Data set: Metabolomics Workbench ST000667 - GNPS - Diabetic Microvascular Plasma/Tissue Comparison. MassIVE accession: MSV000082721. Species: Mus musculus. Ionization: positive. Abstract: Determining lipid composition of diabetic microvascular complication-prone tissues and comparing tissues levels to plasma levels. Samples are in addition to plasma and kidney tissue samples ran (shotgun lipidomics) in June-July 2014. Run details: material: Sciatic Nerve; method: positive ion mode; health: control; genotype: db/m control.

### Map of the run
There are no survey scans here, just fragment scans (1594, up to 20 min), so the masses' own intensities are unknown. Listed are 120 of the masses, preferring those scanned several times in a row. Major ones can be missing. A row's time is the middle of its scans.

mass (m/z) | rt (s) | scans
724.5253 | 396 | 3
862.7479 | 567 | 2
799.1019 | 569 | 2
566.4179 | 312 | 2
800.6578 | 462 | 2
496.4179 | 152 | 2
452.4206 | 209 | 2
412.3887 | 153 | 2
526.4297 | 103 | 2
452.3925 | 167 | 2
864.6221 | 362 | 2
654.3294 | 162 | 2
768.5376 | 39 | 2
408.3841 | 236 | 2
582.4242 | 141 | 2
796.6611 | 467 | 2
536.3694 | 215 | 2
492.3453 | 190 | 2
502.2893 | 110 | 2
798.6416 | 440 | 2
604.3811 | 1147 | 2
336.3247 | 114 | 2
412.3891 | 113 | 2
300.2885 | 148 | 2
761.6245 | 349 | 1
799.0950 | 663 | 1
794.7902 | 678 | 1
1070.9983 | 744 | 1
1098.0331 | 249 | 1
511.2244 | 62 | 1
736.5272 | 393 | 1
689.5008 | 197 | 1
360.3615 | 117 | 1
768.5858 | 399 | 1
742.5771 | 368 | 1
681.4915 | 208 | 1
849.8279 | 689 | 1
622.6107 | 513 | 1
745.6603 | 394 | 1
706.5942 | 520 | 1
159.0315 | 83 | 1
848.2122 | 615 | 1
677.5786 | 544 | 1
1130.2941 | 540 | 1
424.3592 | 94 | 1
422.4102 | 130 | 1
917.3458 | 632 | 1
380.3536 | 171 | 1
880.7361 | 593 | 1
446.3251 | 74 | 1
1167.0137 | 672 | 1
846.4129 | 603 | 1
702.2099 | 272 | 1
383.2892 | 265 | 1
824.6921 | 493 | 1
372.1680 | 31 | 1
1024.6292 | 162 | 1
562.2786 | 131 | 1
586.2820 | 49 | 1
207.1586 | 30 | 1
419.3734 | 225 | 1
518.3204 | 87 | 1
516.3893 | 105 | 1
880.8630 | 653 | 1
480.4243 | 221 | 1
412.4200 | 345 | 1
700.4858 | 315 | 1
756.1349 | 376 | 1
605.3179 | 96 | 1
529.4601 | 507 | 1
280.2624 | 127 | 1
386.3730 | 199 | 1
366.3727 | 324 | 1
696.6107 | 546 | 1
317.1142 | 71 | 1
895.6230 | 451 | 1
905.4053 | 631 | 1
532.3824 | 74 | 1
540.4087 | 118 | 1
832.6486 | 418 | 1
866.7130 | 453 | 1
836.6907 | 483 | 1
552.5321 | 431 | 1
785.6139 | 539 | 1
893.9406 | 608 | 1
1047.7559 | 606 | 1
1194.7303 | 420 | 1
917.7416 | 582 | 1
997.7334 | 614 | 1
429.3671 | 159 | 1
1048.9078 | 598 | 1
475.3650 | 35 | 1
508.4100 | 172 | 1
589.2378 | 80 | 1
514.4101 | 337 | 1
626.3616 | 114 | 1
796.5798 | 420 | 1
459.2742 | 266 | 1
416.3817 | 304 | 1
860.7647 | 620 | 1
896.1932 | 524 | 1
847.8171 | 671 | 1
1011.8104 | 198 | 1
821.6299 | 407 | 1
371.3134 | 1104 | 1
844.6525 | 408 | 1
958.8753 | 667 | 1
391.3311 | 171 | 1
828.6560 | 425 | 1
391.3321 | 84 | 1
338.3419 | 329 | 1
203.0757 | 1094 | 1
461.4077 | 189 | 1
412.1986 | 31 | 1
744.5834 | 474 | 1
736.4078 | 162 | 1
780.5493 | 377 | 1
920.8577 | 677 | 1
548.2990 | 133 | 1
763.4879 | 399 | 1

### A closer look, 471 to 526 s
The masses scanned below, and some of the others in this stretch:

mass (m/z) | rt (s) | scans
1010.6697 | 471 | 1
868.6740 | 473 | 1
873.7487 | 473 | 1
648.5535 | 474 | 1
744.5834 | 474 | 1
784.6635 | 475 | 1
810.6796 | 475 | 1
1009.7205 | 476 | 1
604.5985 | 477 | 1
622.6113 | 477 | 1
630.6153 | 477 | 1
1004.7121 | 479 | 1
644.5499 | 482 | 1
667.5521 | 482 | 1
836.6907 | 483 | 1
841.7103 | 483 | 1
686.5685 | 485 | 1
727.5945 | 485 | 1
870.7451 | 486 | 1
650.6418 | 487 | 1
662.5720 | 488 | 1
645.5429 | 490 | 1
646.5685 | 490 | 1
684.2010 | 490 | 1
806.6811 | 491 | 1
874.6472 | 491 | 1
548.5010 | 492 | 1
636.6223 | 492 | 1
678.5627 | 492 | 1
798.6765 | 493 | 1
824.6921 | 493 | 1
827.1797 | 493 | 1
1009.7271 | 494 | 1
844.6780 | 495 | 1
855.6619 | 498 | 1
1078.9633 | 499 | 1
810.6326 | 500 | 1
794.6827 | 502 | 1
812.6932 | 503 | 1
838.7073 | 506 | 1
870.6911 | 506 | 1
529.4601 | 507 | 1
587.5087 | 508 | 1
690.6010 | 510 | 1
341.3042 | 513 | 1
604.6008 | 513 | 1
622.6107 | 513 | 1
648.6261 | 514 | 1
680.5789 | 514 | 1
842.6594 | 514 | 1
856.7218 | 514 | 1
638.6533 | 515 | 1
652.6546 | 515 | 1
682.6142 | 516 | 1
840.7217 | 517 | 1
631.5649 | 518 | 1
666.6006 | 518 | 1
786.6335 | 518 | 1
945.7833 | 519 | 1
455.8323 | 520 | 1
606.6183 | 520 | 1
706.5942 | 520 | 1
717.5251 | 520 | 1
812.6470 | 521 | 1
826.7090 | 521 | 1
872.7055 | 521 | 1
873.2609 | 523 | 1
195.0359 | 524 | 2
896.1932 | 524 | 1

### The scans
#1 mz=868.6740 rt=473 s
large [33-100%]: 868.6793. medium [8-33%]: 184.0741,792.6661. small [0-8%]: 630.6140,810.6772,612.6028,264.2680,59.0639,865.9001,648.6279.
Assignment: Fragments are those of a phosphatidylcholine. Mass fits PC 42:3, C50H94NO8P, as [M+H]+. Only the total of carbons and double bonds is known.
Fragment ions: 184.0741 C5H15NO4P+ | 264.2680 C18H34N+ | 648.6279 C42H82NO3+ | 792.6661 C48H91NO5P+ | 868.6793 C50H95NO8P+ precursor

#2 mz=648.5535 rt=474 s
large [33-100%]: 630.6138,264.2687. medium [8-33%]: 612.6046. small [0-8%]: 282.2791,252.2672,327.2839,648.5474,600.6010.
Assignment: Best ion formula, uncertain: C40H74NO5+. Some main peaks are unassigned, so the spectrum may be mixed.

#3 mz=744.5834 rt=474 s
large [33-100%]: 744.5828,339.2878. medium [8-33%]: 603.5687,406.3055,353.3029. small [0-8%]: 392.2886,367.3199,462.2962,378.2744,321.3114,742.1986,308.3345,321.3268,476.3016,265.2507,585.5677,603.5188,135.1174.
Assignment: Losses from the precursor: C2H8NO4P to 603.5687. No confident formula. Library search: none. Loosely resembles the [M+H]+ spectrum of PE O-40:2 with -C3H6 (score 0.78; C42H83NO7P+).

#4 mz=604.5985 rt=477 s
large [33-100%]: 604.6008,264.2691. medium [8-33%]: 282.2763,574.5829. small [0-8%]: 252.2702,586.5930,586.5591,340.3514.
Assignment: Composition C40H78NO2+; not identified further. Estimated probability 1.00. Class: Sphingolipids.
Fragment ions: 252.2702 C17H34N+ | 264.2691 C18H34N+ | 586.5930 C40H76NO+ | 604.6008 C40H78NO2+ precursor

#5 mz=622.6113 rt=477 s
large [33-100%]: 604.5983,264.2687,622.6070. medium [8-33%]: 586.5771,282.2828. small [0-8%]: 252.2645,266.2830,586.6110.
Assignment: Best ion formula, uncertain: C40H80NO3+. This ion alone may not settle the call.

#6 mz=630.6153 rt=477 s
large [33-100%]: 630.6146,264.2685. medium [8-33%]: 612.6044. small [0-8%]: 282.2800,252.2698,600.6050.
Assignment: Composition C42H80NO2+; not identified further. Estimated probability 1.00. Class: Sphingolipids.
Fragment ions: 252.2698 C17H34N+ | 264.2685 C18H34N+ | 282.2800 C18H36NO+ | 600.6050 C41H78NO+ | 612.6044 C42H78NO+ | 630.6146 C42H80NO2+ precursor

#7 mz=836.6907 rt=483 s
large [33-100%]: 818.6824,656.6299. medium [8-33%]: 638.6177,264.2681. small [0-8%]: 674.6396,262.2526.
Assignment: C50H94NO8+; most likely C50H93NO8 as [M+H]+. No structure assigned. Estimated probability 0.98. Class: Sphingolipids.
Fragment ions: 262.2526 C18H32N+ | 264.2681 C18H34N+ | 818.6824 C50H92NO7+

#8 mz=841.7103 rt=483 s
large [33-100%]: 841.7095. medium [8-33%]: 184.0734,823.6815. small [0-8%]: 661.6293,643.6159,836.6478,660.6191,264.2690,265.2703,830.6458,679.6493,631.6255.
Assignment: SM 44:2;O2, C49H97N2O6P, [M+H]+; sphingomyelin by its class-specific fragments.
Fragment ions: 184.0734 C5H15NO4P+ | 264.2690 C18H34N+ | 823.6815 C49H94NO6P+• | 841.7095 C49H98N2O6P+ precursor

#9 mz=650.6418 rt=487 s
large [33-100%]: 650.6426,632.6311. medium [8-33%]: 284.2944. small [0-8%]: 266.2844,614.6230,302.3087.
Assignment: Composition C42H84NO3+; not identified further. Estimated probability 1.00. Class: Sphingolipids.
Fragment ions: 266.2844 C18H36N+ | 284.2944 C18H38NO+ | 632.6311 C42H82NO2+ | 650.6426 C42H84NO3+ precursor

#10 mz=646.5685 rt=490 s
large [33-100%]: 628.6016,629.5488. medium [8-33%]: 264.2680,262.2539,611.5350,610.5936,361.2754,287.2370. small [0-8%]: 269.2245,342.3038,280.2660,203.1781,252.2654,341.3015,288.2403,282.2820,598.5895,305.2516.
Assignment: Losses from the precursor: H2O + NH3 to 611.5350, HCl to 610.5936. No confident formula. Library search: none.

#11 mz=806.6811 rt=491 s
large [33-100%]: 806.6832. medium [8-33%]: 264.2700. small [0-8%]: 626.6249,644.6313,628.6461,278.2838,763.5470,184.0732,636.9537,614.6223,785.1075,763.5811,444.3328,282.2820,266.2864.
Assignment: C49H92NO7+; most likely C49H93NO8 as [M+H-H2O]+. No structure assigned. Estimated probability 0.89.
Fragment ions: 264.2700 C18H34N+ | 278.2838 C19H36N+ | 444.3328 C24H46NO6+ | 614.6223 C42H80NO+ | 626.6249 C43H80NO+ | 644.6313 C43H82NO2+ | 806.6832 C49H92NO7+ precursor

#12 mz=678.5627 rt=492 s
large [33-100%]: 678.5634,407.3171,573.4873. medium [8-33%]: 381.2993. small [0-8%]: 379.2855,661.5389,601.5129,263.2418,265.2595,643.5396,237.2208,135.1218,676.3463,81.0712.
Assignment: C41H76NO6+; most likely C41H72O6 as [M+NH4]+. No structure assigned. Estimated probability 0.99. Class: Glycerolipids.
Fragment ions: 379.2855 C23H39O4+ | 381.2993 C23H41O4+ | 407.3171 C25H43O4+ | 573.4873 C37H65O4+ | 661.5389 C41H73O6+ | 678.5634 C41H76NO6+ precursor

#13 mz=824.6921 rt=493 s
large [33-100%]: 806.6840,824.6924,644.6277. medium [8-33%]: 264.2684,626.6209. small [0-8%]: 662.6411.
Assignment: Elutes with scan 11, and the two masses fit one molecule, C49H93NO8, as [M+H-H2O]+ there and [M+H]+ here. [M+H]+ of HexCer 43:2;O2, C49H93NO8. Estimated probability 0.99.
Fragment ions: 264.2684 C18H34N+ | 644.6277 C47H80+• | 662.6411 C43H84NO3+ | 806.6840 C49H92NO7+ | 824.6924 C49H94NO8+ precursor

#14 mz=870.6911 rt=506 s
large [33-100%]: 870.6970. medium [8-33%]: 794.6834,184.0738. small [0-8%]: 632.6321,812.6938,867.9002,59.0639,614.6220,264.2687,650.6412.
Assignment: Level 3: PC 42:2 | C50H96NO8P | [M+H]+. Sum composition; the individual chains are not resolved.
Fragment ions: 184.0738 C5H15NO4P+ | 264.2687 C18H34N+ | 614.6220 C42H80NO+ | 632.6321 C42H82NO2+ | 870.6970 C50H97NO8P+ precursor

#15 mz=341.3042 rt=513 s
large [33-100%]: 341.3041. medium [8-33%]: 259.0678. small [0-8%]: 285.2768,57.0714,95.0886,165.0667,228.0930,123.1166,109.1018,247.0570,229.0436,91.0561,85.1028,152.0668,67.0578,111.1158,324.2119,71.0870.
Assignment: Small ions: 123.1166 C9H15+, 109.1018 C8H13+. No confident formula. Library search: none.

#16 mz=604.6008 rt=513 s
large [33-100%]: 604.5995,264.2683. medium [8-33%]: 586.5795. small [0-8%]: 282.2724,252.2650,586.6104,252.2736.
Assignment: Composition C40H78NO2+; not identified further. Estimated probability 0.99. Class: Sphingolipids.
Fragment ions: 264.2683 C18H34N+ | 604.5995 C40H78NO2+ precursor

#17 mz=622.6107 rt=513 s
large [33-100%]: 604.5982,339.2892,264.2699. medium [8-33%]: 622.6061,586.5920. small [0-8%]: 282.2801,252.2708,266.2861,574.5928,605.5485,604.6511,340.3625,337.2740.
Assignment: The fragments point to ceramide: Cer 18:1;O2/22:0, C40H79NO3, [M+H]+. Double-bond positions are not determined.
Fragment ions: 264.2699 C18H34N+ | 266.2861 C18H36N+ | 282.2801 C18H36NO+ | 339.2892 C21H39O3+ | 574.5928 C39H76NO+ | 586.5920 C40H76NO+

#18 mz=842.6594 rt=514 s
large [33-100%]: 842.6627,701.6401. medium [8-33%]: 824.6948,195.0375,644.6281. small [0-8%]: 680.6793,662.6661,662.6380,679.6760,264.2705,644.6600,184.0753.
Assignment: phosphatidylethanolamine; PE 43:2; C48H92NO8P; [M+H]+. Only the total of carbons and double bonds is known.

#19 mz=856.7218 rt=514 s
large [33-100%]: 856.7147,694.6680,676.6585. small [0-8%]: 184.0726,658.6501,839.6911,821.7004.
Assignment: Losses from the precursor: C6H12O6 to 676.6585. No confident formula. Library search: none. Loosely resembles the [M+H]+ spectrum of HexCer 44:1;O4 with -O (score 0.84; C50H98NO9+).

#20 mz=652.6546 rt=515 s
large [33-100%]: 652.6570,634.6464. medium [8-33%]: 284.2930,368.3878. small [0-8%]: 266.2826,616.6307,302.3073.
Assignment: Composition C42H86NO3+; not identified further. Estimated probability 1.00. Class: Sphingolipids.
Fragment ions: 368.3878 C24H50NO+ | 634.6464 C42H84NO2+ | 652.6570 C42H86NO3+ precursor

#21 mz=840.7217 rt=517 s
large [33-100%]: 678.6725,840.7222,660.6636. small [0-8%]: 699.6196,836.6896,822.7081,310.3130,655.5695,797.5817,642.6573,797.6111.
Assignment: Losses from the precursor: C6H10O5 to 678.6725, C6H12O6 to 660.6636. No confident formula. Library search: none.

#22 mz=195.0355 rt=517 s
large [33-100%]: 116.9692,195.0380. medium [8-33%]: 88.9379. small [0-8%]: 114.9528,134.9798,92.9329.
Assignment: Reads as inorganic or metal-containing ion. Estimated probability 0.80.

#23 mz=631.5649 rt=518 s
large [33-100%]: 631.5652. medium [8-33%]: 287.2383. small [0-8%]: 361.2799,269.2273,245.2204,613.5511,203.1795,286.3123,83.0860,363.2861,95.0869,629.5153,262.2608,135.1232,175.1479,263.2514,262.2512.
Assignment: Best ion formula, uncertain: C41H75O4+. Estimated probability 0.84.
Fragment ions: 83.0860 C6H11+ | 175.1479 C13H19+ | 203.1795 C15H23+ | 269.2273 C20H29+ | 287.2383 C20H31O+ | 631.5652 C41H75O4+ precursor

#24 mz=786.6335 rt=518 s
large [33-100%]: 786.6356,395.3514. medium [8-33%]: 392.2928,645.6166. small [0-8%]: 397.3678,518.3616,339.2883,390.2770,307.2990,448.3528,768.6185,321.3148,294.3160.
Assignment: C45H89NO7P+; most likely C45H88NO7P as [M+H]+. No structure assigned. Estimated probability 1.00. Class: Glycerophospholipids.
Fragment ions: 307.2990 C21H39O+ | 339.2883 C21H39O3+ | 395.3514 C25H47O3+ | 397.3678 C25H49O3+ | 448.3528 C24H51NO4P+ | 518.3616 C27H53NO6P+ | 645.6166 C43H81O3+ | 786.6356 C45H89NO7P+ precursor

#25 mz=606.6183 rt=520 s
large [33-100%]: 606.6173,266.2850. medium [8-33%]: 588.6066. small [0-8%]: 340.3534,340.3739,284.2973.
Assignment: Composition C40H80NO2+; not identified further. Estimated probability 1.00. Class: Sphingolipids.
Fragment ions: 266.2850 C18H36N+ | 588.6066 C40H78NO+ | 606.6173 C40H80NO2+ precursor

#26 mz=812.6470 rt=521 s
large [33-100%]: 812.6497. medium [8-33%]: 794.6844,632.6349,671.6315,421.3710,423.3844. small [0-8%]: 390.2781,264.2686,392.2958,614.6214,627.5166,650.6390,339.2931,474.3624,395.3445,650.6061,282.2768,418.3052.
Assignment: Composition C47H91NO7P+; not identified further. Estimated probability 0.93. Class: Glycerophospholipids.
Fragment ions: 264.2686 C18H34N+ | 392.2958 C27H38NO+ | 423.3844 C27H51O3+ | 614.6214 C42H80NO+ | 632.6349 C42H82NO2+ | 650.6061 C41H80NO4+ | 671.6315 C45H83O3+ | 812.6497 C47H91NO7P+ precursor

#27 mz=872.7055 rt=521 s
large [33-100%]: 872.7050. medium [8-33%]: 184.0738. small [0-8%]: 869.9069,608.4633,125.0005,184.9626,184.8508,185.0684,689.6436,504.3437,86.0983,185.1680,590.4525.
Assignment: phosphatidylcholine; PC 42:1; C50H98NO8P; [M+H]+.
Fragment ions: 125.0005 C2H6O4P+ | 184.0738 C5H15NO4P+ | 608.4633 C32H67NO7P+ | 872.7050 C50H99NO8P+ precursor

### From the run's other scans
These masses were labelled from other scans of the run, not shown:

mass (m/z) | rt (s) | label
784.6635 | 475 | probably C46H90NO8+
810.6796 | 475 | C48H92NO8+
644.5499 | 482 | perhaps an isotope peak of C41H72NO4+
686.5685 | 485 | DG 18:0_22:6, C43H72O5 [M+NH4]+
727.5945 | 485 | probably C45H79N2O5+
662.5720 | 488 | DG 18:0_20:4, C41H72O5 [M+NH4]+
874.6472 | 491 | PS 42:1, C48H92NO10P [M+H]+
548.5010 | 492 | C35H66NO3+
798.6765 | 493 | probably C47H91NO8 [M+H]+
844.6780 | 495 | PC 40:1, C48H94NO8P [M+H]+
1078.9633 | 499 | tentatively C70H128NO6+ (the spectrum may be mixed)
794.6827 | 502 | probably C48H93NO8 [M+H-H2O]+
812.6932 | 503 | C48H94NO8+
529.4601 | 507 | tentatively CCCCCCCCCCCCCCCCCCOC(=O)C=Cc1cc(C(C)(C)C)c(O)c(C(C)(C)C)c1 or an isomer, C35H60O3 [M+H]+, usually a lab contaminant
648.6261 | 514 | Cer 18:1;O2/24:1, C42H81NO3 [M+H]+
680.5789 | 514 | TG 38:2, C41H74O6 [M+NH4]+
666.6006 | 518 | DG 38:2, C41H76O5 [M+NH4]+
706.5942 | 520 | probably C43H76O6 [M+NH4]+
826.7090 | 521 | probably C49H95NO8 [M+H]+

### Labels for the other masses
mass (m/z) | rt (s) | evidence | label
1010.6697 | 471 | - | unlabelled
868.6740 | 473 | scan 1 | PC 42:3, C50H94NO8P [M+H]+
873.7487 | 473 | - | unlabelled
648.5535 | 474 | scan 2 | tentatively C40H74NO5+ (the spectrum may be mixed)
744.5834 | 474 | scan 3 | unlabelled
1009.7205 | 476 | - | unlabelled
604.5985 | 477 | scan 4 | C40H78NO2+
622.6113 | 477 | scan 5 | tentatively C40H80NO3+
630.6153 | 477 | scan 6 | C42H80NO2+
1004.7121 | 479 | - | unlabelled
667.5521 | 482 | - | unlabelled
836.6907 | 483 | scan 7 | probably C50H93NO8 [M+H]+
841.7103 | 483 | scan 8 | SM 44:2;O2, C49H97N2O6P [M+H]+
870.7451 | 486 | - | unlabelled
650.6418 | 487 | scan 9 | C42H84NO3+
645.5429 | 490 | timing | probably [M+H]+ of the molecule that gives 662.5720 (DG 18:0_20:4)
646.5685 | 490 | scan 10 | unlabelled
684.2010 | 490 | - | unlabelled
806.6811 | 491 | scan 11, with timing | probably [M+H-H2O]+ of the molecule that gives 824.6921 (HexCer 43:2;O2)
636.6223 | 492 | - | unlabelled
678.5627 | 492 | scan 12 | probably C41H72O6 [M+NH4]+
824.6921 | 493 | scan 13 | HexCer 43:2;O2, C49H93NO8 [M+H]+
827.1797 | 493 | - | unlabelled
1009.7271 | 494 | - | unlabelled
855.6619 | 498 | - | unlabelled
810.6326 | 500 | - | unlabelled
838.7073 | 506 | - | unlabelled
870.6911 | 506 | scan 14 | PC 42:2, C50H96NO8P [M+H]+
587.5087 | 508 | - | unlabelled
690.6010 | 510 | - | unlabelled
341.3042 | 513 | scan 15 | unlabelled
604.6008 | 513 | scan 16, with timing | probably [M+H-H2O]+ of the molecule that gives 622.6107 (Cer 18:1;O2/22:0)
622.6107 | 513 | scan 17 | Cer 18:1;O2/22:0, C40H79NO3 [M+H]+
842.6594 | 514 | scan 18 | PE 43:2, C48H92NO8P [M+H]+
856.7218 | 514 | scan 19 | unlabelled
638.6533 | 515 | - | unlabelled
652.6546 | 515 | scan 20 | C42H86NO3+
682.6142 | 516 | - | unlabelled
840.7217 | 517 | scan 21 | unlabelled
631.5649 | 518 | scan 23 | tentatively C41H75O4+
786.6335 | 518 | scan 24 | probably C45H88NO7P [M+H]+
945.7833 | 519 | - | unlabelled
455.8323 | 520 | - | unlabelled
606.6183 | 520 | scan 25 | C40H80NO2+
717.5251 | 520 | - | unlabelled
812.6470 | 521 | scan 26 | C47H91NO7P+
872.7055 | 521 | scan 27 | PC 42:1, C50H98NO8P [M+H]+
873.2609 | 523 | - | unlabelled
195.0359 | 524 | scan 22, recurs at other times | probably an inorganic or metal-containing ion (perhaps background, or a peak's tail)
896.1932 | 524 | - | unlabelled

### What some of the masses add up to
- At 488 s, 2 masses probably come from one molecule, DG 18:0_20:4 (C41H72O5): 662.5720 [M+NH4]+ and 645.5429 [M+H]+.
- At 493 s, 2 masses probably come from one molecule, HexCer 43:2;O2 (C49H93NO8): 824.6921 [M+H]+ and 806.6811 [M+H-H2O]+.
- At 513 s, 2 masses probably come from one molecule, Cer 18:1;O2/22:0 (C40H79NO3): 622.6107 [M+H]+ and 604.6008 [M+H-H2O]+.